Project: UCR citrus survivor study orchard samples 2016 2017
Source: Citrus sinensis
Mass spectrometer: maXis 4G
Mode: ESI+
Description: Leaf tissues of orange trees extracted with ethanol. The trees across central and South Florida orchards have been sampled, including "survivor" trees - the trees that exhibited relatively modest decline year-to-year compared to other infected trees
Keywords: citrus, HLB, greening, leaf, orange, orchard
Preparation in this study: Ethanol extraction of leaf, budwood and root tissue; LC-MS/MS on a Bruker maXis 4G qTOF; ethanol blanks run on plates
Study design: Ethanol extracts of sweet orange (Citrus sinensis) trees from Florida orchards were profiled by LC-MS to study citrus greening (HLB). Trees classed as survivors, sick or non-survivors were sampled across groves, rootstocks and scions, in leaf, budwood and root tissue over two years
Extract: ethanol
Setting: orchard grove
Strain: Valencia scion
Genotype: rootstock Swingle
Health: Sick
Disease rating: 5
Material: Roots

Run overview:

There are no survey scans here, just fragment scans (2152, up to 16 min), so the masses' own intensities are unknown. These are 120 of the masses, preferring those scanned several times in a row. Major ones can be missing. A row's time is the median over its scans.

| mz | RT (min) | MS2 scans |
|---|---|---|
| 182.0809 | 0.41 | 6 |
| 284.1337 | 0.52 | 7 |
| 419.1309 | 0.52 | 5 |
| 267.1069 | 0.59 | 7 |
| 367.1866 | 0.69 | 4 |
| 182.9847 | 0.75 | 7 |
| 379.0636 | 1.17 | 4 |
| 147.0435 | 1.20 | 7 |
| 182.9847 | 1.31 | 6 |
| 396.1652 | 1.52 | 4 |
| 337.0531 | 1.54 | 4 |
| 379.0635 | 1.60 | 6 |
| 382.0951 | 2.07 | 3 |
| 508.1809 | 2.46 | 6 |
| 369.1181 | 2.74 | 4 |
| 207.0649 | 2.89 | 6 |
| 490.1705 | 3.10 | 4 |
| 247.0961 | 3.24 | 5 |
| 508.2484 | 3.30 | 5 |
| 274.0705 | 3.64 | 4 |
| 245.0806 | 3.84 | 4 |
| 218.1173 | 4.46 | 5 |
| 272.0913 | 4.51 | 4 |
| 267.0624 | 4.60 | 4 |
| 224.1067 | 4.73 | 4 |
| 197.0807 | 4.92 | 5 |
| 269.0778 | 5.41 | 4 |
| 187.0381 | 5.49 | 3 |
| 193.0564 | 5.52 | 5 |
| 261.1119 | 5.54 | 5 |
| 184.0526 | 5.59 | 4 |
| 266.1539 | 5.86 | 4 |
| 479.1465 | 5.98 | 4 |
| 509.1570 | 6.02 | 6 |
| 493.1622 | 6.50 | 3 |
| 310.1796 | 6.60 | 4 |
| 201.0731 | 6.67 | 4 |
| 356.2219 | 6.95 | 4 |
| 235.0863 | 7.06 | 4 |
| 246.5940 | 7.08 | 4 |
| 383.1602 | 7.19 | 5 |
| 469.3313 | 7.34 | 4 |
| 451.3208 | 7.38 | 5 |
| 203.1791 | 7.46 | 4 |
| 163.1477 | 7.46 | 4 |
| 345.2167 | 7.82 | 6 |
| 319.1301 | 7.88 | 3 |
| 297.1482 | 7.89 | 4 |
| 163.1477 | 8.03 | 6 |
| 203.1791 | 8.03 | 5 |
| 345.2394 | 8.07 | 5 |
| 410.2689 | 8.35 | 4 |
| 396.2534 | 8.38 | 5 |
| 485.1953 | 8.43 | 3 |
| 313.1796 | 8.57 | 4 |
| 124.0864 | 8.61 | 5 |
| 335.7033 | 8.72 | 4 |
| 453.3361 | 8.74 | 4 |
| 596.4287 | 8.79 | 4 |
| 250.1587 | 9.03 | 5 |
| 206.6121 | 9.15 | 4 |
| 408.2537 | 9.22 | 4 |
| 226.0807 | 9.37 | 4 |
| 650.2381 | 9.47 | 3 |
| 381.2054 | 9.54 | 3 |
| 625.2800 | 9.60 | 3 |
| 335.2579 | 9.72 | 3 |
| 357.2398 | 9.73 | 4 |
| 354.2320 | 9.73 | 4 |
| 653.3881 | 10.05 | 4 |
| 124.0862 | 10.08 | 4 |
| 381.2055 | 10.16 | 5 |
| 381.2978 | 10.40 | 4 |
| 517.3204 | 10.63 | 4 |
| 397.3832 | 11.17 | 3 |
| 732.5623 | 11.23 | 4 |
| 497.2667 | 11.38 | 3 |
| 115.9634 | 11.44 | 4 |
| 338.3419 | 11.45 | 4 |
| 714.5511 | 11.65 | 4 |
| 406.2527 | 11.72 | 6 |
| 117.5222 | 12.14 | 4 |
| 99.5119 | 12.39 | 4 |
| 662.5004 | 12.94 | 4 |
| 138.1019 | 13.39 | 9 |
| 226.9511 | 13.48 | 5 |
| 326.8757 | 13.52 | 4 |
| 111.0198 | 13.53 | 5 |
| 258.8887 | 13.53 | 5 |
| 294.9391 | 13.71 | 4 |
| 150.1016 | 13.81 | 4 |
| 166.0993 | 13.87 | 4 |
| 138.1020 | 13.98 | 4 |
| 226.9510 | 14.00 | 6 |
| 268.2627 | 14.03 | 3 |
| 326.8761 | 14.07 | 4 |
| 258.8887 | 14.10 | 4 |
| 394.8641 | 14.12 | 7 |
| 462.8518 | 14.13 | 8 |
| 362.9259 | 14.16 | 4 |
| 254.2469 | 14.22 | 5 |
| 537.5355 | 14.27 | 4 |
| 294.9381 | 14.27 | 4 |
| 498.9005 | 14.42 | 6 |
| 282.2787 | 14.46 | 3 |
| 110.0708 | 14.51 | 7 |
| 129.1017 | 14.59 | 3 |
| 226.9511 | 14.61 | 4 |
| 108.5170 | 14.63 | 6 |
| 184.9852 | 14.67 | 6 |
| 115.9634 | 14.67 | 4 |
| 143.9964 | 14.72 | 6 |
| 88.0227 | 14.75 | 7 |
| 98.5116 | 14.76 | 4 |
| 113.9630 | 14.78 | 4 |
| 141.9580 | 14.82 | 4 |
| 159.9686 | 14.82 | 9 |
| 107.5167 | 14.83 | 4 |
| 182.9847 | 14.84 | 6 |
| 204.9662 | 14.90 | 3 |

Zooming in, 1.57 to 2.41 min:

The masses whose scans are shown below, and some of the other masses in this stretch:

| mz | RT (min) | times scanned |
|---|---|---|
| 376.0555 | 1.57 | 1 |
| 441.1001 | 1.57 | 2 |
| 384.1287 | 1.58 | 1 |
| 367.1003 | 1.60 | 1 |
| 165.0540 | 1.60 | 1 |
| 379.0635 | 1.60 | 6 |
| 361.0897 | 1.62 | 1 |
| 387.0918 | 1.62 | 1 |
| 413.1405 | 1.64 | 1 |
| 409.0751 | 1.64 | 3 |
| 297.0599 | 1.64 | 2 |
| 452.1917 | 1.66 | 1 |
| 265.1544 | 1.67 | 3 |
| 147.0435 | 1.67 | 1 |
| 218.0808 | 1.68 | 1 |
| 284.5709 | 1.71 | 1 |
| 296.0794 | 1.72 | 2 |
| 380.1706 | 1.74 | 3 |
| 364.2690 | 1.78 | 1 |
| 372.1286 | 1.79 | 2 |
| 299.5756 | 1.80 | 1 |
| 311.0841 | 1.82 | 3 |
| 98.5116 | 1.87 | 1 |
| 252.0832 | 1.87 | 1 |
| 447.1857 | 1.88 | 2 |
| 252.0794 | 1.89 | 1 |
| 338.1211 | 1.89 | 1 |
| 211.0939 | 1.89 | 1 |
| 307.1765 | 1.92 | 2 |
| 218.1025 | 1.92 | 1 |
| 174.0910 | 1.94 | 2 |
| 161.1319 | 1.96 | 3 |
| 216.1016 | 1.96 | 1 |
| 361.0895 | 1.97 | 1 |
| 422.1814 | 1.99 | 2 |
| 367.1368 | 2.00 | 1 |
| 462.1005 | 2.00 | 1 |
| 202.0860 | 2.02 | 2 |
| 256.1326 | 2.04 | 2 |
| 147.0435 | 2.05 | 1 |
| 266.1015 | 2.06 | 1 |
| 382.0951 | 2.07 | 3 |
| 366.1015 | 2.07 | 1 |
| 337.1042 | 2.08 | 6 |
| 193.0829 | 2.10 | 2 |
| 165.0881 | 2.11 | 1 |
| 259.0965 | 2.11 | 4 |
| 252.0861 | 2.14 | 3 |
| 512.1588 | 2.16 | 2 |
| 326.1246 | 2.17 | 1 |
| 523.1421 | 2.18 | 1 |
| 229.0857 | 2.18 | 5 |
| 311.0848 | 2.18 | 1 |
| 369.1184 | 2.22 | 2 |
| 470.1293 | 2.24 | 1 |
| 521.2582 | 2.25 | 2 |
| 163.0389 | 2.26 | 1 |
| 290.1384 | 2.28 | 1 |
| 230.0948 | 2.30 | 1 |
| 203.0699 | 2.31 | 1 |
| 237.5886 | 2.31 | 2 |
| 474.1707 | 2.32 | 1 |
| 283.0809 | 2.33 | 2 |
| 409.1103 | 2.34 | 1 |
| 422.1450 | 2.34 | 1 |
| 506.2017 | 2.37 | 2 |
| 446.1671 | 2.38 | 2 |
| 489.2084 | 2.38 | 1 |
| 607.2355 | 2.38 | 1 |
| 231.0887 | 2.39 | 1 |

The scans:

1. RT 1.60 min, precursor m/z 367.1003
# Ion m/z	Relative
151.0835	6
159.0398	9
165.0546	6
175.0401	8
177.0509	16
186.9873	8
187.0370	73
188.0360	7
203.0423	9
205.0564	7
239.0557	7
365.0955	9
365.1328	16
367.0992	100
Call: C15H20NaO9+; most likely C15H20O9 as [M+Na]+. No structure assigned. This scan alone may not settle the call. (p = 0.70).
Assigned peaks:
159.0398 C8H8NaO2+
165.0546 C9H9O3+
177.0509 C8H10NaO3+
187.0370 C9H8NaO3+
239.0557 C11H11O6+

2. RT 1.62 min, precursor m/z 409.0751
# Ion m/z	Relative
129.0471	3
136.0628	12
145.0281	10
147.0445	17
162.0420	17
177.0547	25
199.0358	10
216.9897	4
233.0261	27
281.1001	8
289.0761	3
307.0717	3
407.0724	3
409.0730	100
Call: C16H18NaO11+; most likely C16H18O11 as [M+Na]+. No structure assigned. This scan alone may not settle the call. (p = 0.75).
Chance of each structure for C16H18O11 [M+Na]+:
O-Feruloylgalactaric acid, COc1cc(C=CC(=O)OC(C(=O)O)C(O)C(O)C(O)C(=O)O)ccc1O (0.15)
none of these (0.85)
Assigned peaks:
145.0281 C9H5O2+
147.0445 C9H7O2+
177.0547 C10H9O3+
199.0358 C10H8NaO3+
233.0261 C6H10NaO8+
409.0730 C16H18NaO11+ (precursor)

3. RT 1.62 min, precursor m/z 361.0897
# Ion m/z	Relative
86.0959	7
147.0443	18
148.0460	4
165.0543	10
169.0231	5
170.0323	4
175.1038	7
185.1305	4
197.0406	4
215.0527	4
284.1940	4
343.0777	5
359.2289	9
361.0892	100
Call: Losses from the precursor: H2O to 343.0777. Small ions: 169.0231 C6H5N2O4+, 86.0959 C5H12N+. Commonly read as 86.0959 (leucine or isoleucine immonium), though other structures fit.

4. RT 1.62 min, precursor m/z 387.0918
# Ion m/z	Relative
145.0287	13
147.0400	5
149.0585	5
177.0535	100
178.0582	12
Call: Comes out with scan 2, and the two masses fit one molecule, C16H18O11, as [M+Na]+ there and [M+H]+ here. So this ion is probably C16H19O11+.
Chance of each structure for C16H18O11 [M+H]+:
O-Feruloylgalactaric acid, COc1cc(C=CC(=O)OC(C(=O)O)C(O)C(O)C(O)C(=O)O)ccc1O (0.23)
none of these (0.77)
Assigned peaks:
145.0287 C9H5O2+
149.0585 C9H9O2+
177.0535 C10H9O3+

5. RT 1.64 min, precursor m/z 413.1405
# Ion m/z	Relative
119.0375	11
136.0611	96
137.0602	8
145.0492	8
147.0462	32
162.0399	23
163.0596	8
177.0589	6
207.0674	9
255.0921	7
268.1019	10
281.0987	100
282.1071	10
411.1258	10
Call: Likely N6-Threonylcarbamoyladenosine, CC(O)C(NC(=O)Nc1ncnc2c1ncn2C1OC(CO)C(O)C1O)C(=O)O (C15H20N6O8, [M+H]+). (p = 0.75).
Chance of each structure for C15H20N6O8 [M+H]+:
N6-Threonylcarbamoyladenosine, CC(O)C(NC(=O)Nc1ncnc2c1ncn2C1OC(CO)C(O)C1O)C(=O)O (0.75)
CC(O)C(NC(=O)N(c1ncnc2nc[nH]c12)C1OC(CO)C(O)C1O)C(=O)O (0.04)
CC(O)C(N)C(=O)OC(=O)Nc1ncnc2c1ncn2C1OC(CO)C(O)C1O (0.03)
none of these (0.18)
Assigned peaks:
137.0602 C8H9O2+
255.0921 C6H15N4O7+
281.0987 C10H13N6O4+ from *n1cnc2c(NC(=O)NC(C(=O)O)C(C)O)ncnc21
282.1071 C12H16N3O5+

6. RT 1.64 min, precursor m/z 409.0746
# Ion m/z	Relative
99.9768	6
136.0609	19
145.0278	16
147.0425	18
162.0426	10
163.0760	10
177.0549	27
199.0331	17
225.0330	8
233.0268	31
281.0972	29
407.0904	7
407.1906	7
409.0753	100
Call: Best ion formula, uncertain: C16H18NaO11+.

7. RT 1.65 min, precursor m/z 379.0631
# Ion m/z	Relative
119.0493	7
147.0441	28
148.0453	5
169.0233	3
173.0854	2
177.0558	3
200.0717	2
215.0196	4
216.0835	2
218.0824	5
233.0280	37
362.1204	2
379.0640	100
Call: [M+Na]+ of C15H16O10; a weak lead is Coumaroyl + C6H9O8, O=C(C=Cc1ccc(O)cc1)OC(C(=O)O)C(O)C(O)C(O)C(=O)O or something close to it. This scan alone may not settle the call. (p = 0.54).
Chance of each structure for C15H16O10 [M+Na]+:
Coumaroyl + C6H9O8, O=C(C=Cc1ccc(O)cc1)OC(C(=O)O)C(O)C(O)C(O)C(=O)O (0.22)
none of these (0.78)
Assigned peaks:
119.0493 C8H7O+
147.0441 C9H7O2+
215.0196 C8H7O7+
379.0640 C15H16NaO10+ (precursor)

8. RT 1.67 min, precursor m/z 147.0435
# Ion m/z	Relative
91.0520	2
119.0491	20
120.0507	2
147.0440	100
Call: Composition C9H7O2+; not identified further. This scan alone may not settle the call. (p = 0.94).
Assigned peaks:
119.0491 C8H7O+ (loss of CO)
147.0440 C9H7O2+ (precursor)

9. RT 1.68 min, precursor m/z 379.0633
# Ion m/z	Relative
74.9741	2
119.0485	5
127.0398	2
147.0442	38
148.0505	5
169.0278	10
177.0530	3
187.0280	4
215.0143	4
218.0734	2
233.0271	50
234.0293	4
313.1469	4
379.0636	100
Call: [M+Na]+ of C15H16O10; best candidate, uncertain: Coumaroyl + C6H9O8, O=C(C=Cc1ccc(O)cc1)OC(C(=O)O)C(O)C(O)C(O)C(=O)O. (p = 0.63).
Chance of each structure for C15H16O10 [M+Na]+:
Coumaroyl + C6H9O8, O=C(C=Cc1ccc(O)cc1)OC(C(=O)O)C(O)C(O)C(O)C(=O)O (0.63)
none of these (0.37)
Assigned peaks:
119.0485 C8H7O+
127.0398 C6H7O3+
147.0442 C9H7O2+
215.0143 C6H8NaO7+
379.0636 C15H16NaO10+ (precursor)

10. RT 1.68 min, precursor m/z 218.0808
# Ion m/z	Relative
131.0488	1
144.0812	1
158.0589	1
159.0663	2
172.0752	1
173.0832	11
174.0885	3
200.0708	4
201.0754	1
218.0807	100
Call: Composition C12H12NO3+; not identified further. (p = 1.00).
Assigned peaks:
131.0488 C9H7O+ (loss of C3H5NO2)
144.0812 C10H10N+ (loss of C2H2O3)
158.0589 C10H8NO+ (loss of C2H4O2)
172.0752 C11H10NO+ (loss of CH2O2)
200.0708 C12H10NO2+ (loss of H2O)
218.0807 C12H12NO3+ (precursor)

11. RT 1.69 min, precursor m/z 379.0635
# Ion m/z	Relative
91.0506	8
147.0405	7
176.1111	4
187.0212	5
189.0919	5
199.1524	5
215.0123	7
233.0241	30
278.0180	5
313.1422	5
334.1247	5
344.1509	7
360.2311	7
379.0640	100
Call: Composition C15H16NaO10+; not identified further. This scan alone may not settle the call.

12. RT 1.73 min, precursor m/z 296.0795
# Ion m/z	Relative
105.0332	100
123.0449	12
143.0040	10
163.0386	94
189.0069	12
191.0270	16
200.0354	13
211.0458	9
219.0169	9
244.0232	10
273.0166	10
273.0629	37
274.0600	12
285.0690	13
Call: Small ions: 123.0449 C7H7O2+.

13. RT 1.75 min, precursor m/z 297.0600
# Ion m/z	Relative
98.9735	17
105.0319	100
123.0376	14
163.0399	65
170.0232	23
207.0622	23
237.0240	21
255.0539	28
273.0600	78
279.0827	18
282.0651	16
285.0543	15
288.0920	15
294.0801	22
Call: Best ion formula, uncertain: C13H13O8+. This scan alone may not settle the call. Much of the strong signal is not assigned to this ion.

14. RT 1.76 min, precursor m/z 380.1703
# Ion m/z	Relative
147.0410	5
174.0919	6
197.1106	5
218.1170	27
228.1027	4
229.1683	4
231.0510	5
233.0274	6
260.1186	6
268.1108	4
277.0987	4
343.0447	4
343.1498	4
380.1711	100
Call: Composition C19H26NO7+; not identified further. This scan alone may not settle the call.

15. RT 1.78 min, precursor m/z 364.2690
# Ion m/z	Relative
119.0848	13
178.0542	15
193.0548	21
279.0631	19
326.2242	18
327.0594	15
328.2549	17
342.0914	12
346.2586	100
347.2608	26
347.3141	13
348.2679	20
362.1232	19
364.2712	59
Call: Composition C18H38NO6+; not identified further. This scan alone may not settle the call. Much of the strong signal is not assigned to this ion.

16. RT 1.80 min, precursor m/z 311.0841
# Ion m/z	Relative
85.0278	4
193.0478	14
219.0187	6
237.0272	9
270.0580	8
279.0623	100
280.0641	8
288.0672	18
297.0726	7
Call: Reads as metal adduct ion. (p = 0.61)

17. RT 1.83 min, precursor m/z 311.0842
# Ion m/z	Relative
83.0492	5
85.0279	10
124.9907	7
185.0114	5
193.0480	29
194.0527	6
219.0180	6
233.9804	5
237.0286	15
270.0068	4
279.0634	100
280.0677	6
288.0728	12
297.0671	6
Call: Reads as metal adduct ion. (p = 0.61)

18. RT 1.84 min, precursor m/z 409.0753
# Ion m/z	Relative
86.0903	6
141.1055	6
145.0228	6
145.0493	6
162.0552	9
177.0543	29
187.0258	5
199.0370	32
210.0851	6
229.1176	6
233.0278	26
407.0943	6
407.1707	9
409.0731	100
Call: [M+Na]+ of C16H18O11; probably O-Feruloylgalactaric acid, COc1cc(C=CC(=O)OC(C(=O)O)C(O)C(O)C(O)C(=O)O)ccc1O or a near isomer. This scan alone may not settle the call. (p = 0.85).
Chance of each structure for C16H18O11 [M+Na]+:
O-Feruloylgalactaric acid, COc1cc(C=CC(=O)OC(C(=O)O)C(O)C(O)C(O)C(=O)O)ccc1O (0.47)
none of these (0.53)
Assigned peaks:
145.0493 C6H9O4+
177.0543 C10H9O3+
409.0731 C16H18NaO11+ (precursor)

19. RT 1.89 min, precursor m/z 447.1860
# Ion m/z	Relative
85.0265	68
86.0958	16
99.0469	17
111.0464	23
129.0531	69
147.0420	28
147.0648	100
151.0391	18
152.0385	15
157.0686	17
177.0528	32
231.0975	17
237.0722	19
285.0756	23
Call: Small ions: 86.0958 C5H12N+. Commonly read as 86.0958 (leucine or isoleucine immonium), though other structures fit.

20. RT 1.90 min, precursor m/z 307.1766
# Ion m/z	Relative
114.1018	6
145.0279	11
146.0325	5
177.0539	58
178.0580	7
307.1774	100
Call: Likely Feruloyl agmatine, COc1cc(C=CC(=O)NCCCCNC(=N)N)ccc1O (C15H22N4O3, [M+H]+). (p = 0.82).
Chance of each structure for C15H22N4O3 [M+H]+:
Feruloyl agmatine, COc1cc(C=CC(=O)NCCCCNC(=N)N)ccc1O (0.82)
none of these (0.18)
Assigned peaks:
114.1018 C5H12N3+ from *CCCCNC(=N)N
145.0279 C9H5O2+
177.0539 C10H9O3+ feruloyl acylium
307.1774 C15H23N4O3+ (precursor)

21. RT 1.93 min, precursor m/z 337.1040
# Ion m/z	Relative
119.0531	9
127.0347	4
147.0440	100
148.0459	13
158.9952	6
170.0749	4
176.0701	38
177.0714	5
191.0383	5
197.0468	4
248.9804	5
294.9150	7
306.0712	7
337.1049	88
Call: Best ion formula, uncertain: C18H18NaO5+. This scan alone may not settle the call. (p = 0.75).
Assigned peaks:
147.0440 C9H7O2+
337.1049 C18H18NaO5+ (precursor)

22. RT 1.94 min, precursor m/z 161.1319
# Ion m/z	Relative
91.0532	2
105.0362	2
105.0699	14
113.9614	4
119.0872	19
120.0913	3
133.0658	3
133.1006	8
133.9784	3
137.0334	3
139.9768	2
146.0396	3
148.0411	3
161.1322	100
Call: Composition C12H17+; not identified further. This scan alone may not settle the call.

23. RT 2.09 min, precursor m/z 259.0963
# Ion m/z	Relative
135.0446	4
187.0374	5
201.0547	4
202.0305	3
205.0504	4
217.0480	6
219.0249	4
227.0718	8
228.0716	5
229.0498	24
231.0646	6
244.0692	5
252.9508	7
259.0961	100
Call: Composition C15H15O4+; not identified further. (p = 0.99).
Chance of each structure for C15H14O4 [M+H]+:
Xanthoxyletin, COc1c2c(cc3oc(=O)ccc13)OC(C)(C)C=C2 (0.10)
none of these (0.90)
Assigned peaks:
135.0446 C8H7O2+
187.0374 C11H7O3+ (loss of C4H8O)
201.0547 C12H9O3+ (loss of C3H6O)
205.0504 C11H9O4+ (loss of C4H6)
217.0480 C12H9O4+ (loss of C3H6)
229.0498 C13H9O4+ (loss of C2H6)
231.0646 C13H11O4+ (loss of C2H4)
259.0961 C15H15O4+ (precursor)

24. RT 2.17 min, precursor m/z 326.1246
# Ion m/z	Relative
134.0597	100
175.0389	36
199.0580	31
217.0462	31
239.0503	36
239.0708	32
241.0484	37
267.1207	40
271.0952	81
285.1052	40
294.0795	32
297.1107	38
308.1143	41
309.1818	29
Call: Losses from the precursor: H2O to 308.1143.

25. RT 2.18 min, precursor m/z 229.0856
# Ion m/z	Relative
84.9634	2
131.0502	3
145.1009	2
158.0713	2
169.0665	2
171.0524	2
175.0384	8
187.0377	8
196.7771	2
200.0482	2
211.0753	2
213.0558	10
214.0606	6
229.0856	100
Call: Composition C14H13O3+; not identified further. (p = 1.00).
Chance of each structure:
Seselin, CC1(C)C=Cc2c(ccc3ccc(=O)oc23)O1 as [M+H]+ (0.24)
Marmesin, CC(C)(O)C1Cc2cc3ccc(=O)oc3cc2O1 as [M+H-H2O]+ (0.09)
none of these (0.67)
Assigned peaks:
145.1009 C11H13+ (loss of C3O3)
175.0384 C10H7O3+ (loss of C4H6)
187.0377 C11H7O3+ (loss of C3H6)
211.0753 C14H11O2+ (loss of H2O)
213.0558 C13H9O3+ (loss of CH4)
229.0856 C14H13O3+ (precursor)

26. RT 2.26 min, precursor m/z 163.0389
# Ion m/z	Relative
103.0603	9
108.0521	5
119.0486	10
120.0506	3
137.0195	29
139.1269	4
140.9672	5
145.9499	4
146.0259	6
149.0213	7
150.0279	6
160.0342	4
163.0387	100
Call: Best ion formula, uncertain: C9H7O3+.

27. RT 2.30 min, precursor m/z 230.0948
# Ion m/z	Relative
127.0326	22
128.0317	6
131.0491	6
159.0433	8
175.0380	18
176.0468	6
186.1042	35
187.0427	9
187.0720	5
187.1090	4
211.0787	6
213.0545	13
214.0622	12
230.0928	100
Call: Composition C9H16N3O2S+; not identified further. (p = 1.00).
Assigned peaks:
127.0326 C5H7N2S+
176.0468 C5H10N3O2S+ (loss of C4H6)
186.1042 C8H16N3S+ (loss of CO2)
214.0622 C8H12N3O2S+ (loss of CH4)
230.0928 C9H16N3O2S+ (precursor)

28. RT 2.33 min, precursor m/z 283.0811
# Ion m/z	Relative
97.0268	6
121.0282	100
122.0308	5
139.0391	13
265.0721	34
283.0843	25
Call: Composition C13H15O7+; not identified further. (p = 1.00).
Assigned peaks:
97.0268 C5H5O2+
121.0282 C7H5O2+
139.0391 C7H7O3+
265.0721 C13H13O6+ (loss of H2O)

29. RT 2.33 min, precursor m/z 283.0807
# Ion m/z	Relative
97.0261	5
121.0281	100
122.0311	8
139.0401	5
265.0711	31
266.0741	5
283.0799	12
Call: Composition C13H15O7+; not identified further. (p = 1.00).
Assigned peaks:
121.0281 C7H5O2+
265.0711 C13H13O6+ (loss of H2O)

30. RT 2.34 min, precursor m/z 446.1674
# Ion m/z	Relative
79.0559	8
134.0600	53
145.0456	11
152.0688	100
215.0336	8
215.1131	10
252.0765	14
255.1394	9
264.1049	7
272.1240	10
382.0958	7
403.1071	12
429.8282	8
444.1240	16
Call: C19H28NO11+; most likely C19H27NO11 as [M+H]+. No structure assigned. This scan alone may not settle the call. (p = 0.88).
Chance of each structure for C19H27NO11 [M+H]+:
Lucuminamide, NC(=O)C(OC1OC(COC2OCC(O)C(O)C2O)C(O)C(O)C1O)c1ccccc1 (0.06)
CNc1ccccc1C(=O)OC1OC(COC2OCC(O)C(O)C2O)C(O)C(O)C1O (in silico) (0.04)
CNc1ccccc1C(=O)OC1OC(COC2OCC(O)(CO)C2O)C(O)C(O)C1O (in silico) (0.03)
none of these (0.87)
Assigned peaks:
134.0600 C8H8NO+
152.0688 C8H10NO2+
215.0336 C12H7O4+
255.1394 C17H19O2+
264.1049 C10H18NO7+

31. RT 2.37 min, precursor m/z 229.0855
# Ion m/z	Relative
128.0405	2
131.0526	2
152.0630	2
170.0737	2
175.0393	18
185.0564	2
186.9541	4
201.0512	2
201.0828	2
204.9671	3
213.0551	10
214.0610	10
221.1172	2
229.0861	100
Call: Composition C14H13O3+; not identified further. (p = 0.97).
Assigned peaks:
175.0393 C10H7O3+ (loss of C4H6)
213.0551 C13H9O3+ (loss of CH4)
229.0861 C14H13O3+ (precursor)

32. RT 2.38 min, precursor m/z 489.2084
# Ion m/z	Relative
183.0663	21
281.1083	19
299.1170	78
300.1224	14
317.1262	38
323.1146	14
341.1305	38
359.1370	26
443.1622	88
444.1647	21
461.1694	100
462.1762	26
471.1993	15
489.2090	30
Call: Best ion formula, uncertain: C26H33O9+. This scan alone may not settle the call. Much of the strong signal is not assigned to this ion.

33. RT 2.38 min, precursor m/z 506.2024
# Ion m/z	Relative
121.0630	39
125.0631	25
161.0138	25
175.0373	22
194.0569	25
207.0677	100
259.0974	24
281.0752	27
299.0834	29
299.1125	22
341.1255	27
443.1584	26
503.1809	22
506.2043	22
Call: Best ion formula, uncertain: C25H32NO10+. This scan alone may not settle the call. (p = 0.81).
Assigned peaks:
121.0630 C8H9O+
175.0373 C10H7O3+
259.0974 C15H15O4+
299.1125 C14H19O7+
506.2043 C25H32NO10+ (precursor)

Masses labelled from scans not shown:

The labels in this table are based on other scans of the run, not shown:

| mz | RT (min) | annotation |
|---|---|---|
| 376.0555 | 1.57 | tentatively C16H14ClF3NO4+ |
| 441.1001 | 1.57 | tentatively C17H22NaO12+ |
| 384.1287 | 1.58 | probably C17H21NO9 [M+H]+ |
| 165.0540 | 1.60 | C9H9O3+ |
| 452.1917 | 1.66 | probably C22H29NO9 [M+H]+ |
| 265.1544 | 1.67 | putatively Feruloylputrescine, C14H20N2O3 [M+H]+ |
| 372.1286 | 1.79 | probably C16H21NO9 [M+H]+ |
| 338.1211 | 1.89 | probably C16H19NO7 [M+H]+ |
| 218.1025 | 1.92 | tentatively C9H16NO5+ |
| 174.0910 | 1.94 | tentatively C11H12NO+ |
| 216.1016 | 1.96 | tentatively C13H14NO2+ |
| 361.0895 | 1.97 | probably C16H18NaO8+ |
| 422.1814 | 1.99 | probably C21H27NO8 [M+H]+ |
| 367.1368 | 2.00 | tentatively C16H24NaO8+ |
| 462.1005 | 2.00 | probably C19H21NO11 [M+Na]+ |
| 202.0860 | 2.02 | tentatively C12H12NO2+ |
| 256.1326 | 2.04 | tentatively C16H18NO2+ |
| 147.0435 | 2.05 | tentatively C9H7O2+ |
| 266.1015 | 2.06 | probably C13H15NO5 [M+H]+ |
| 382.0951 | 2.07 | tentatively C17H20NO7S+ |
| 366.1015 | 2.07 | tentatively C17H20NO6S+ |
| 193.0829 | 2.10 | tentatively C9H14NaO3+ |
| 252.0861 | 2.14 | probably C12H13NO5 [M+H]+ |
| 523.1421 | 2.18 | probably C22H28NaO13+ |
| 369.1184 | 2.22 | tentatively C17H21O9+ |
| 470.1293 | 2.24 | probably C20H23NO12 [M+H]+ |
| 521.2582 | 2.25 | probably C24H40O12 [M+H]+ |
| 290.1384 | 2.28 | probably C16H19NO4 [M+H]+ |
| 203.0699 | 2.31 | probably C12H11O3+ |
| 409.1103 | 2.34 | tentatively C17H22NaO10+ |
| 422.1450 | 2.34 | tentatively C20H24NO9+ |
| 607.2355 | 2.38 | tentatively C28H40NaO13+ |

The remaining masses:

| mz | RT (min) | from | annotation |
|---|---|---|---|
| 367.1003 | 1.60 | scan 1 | probably C15H20O9 [M+Na]+ |
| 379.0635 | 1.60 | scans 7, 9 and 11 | tentatively Coumaroyl + C6H9O8 or an isomer, C15H16O10 [M+Na]+ |
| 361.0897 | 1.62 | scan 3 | unknown |
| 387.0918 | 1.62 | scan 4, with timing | probably [M+H]+ of the molecule that gives 409.0751 (likely O-Feruloylgalactaric acid or an isomer) |
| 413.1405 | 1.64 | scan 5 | likely N6-Threonylcarbamoyladenosine, C15H20N6O8 [M+H]+ |
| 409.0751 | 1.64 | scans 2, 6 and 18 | likely O-Feruloylgalactaric acid or an isomer, C16H18O11 [M+Na]+ |
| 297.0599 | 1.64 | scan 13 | tentatively C13H13O8+ (the spectrum may be mixed) |
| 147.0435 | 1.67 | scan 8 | probably C9H7O2+ |
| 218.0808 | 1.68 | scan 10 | C12H12NO3+ |
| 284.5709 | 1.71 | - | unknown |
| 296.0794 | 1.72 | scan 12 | unknown |
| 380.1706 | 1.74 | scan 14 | probably C19H26NO7+ |
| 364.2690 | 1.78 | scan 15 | probably C18H38NO6+ (the spectrum may be mixed) |
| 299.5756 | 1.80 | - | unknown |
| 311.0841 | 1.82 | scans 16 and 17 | probably a metal adduct ion |
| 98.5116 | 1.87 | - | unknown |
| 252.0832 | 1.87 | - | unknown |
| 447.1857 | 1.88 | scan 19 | unknown |
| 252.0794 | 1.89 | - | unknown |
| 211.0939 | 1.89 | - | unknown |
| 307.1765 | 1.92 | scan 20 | likely Feruloyl agmatine, C15H22N4O3 [M+H]+ |
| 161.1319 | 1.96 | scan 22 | probably C12H17+ |
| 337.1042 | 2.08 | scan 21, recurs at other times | tentatively C18H18NaO5+ (perhaps background, or a peak's tail) |
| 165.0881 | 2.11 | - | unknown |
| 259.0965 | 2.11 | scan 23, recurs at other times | C15H15O4+ (perhaps background, or a peak's tail) |
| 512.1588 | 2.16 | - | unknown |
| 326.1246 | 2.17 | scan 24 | unknown |
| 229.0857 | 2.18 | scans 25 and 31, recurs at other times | C14H13O3+ (perhaps background, or a peak's tail) |
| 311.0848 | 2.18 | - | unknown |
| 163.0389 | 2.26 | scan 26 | tentatively C9H7O3+ |
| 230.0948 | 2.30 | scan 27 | C9H16N3O2S+ |
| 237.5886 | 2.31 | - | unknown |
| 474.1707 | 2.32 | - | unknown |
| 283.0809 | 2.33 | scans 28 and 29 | C13H15O7+ |
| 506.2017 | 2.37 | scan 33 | tentatively C25H32NO10+ |
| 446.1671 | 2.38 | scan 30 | probably C19H27NO11 [M+H]+ |
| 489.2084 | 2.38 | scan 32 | tentatively C26H33O9+ (the spectrum may be mixed) |
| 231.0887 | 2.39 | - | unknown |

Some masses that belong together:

- At 1.64 min, 2 masses probably come from one molecule, likely O-Feruloylgalactaric acid or an isomer (C16H18O11): 409.0751 [M+Na]+ and 387.0918 [M+H]+.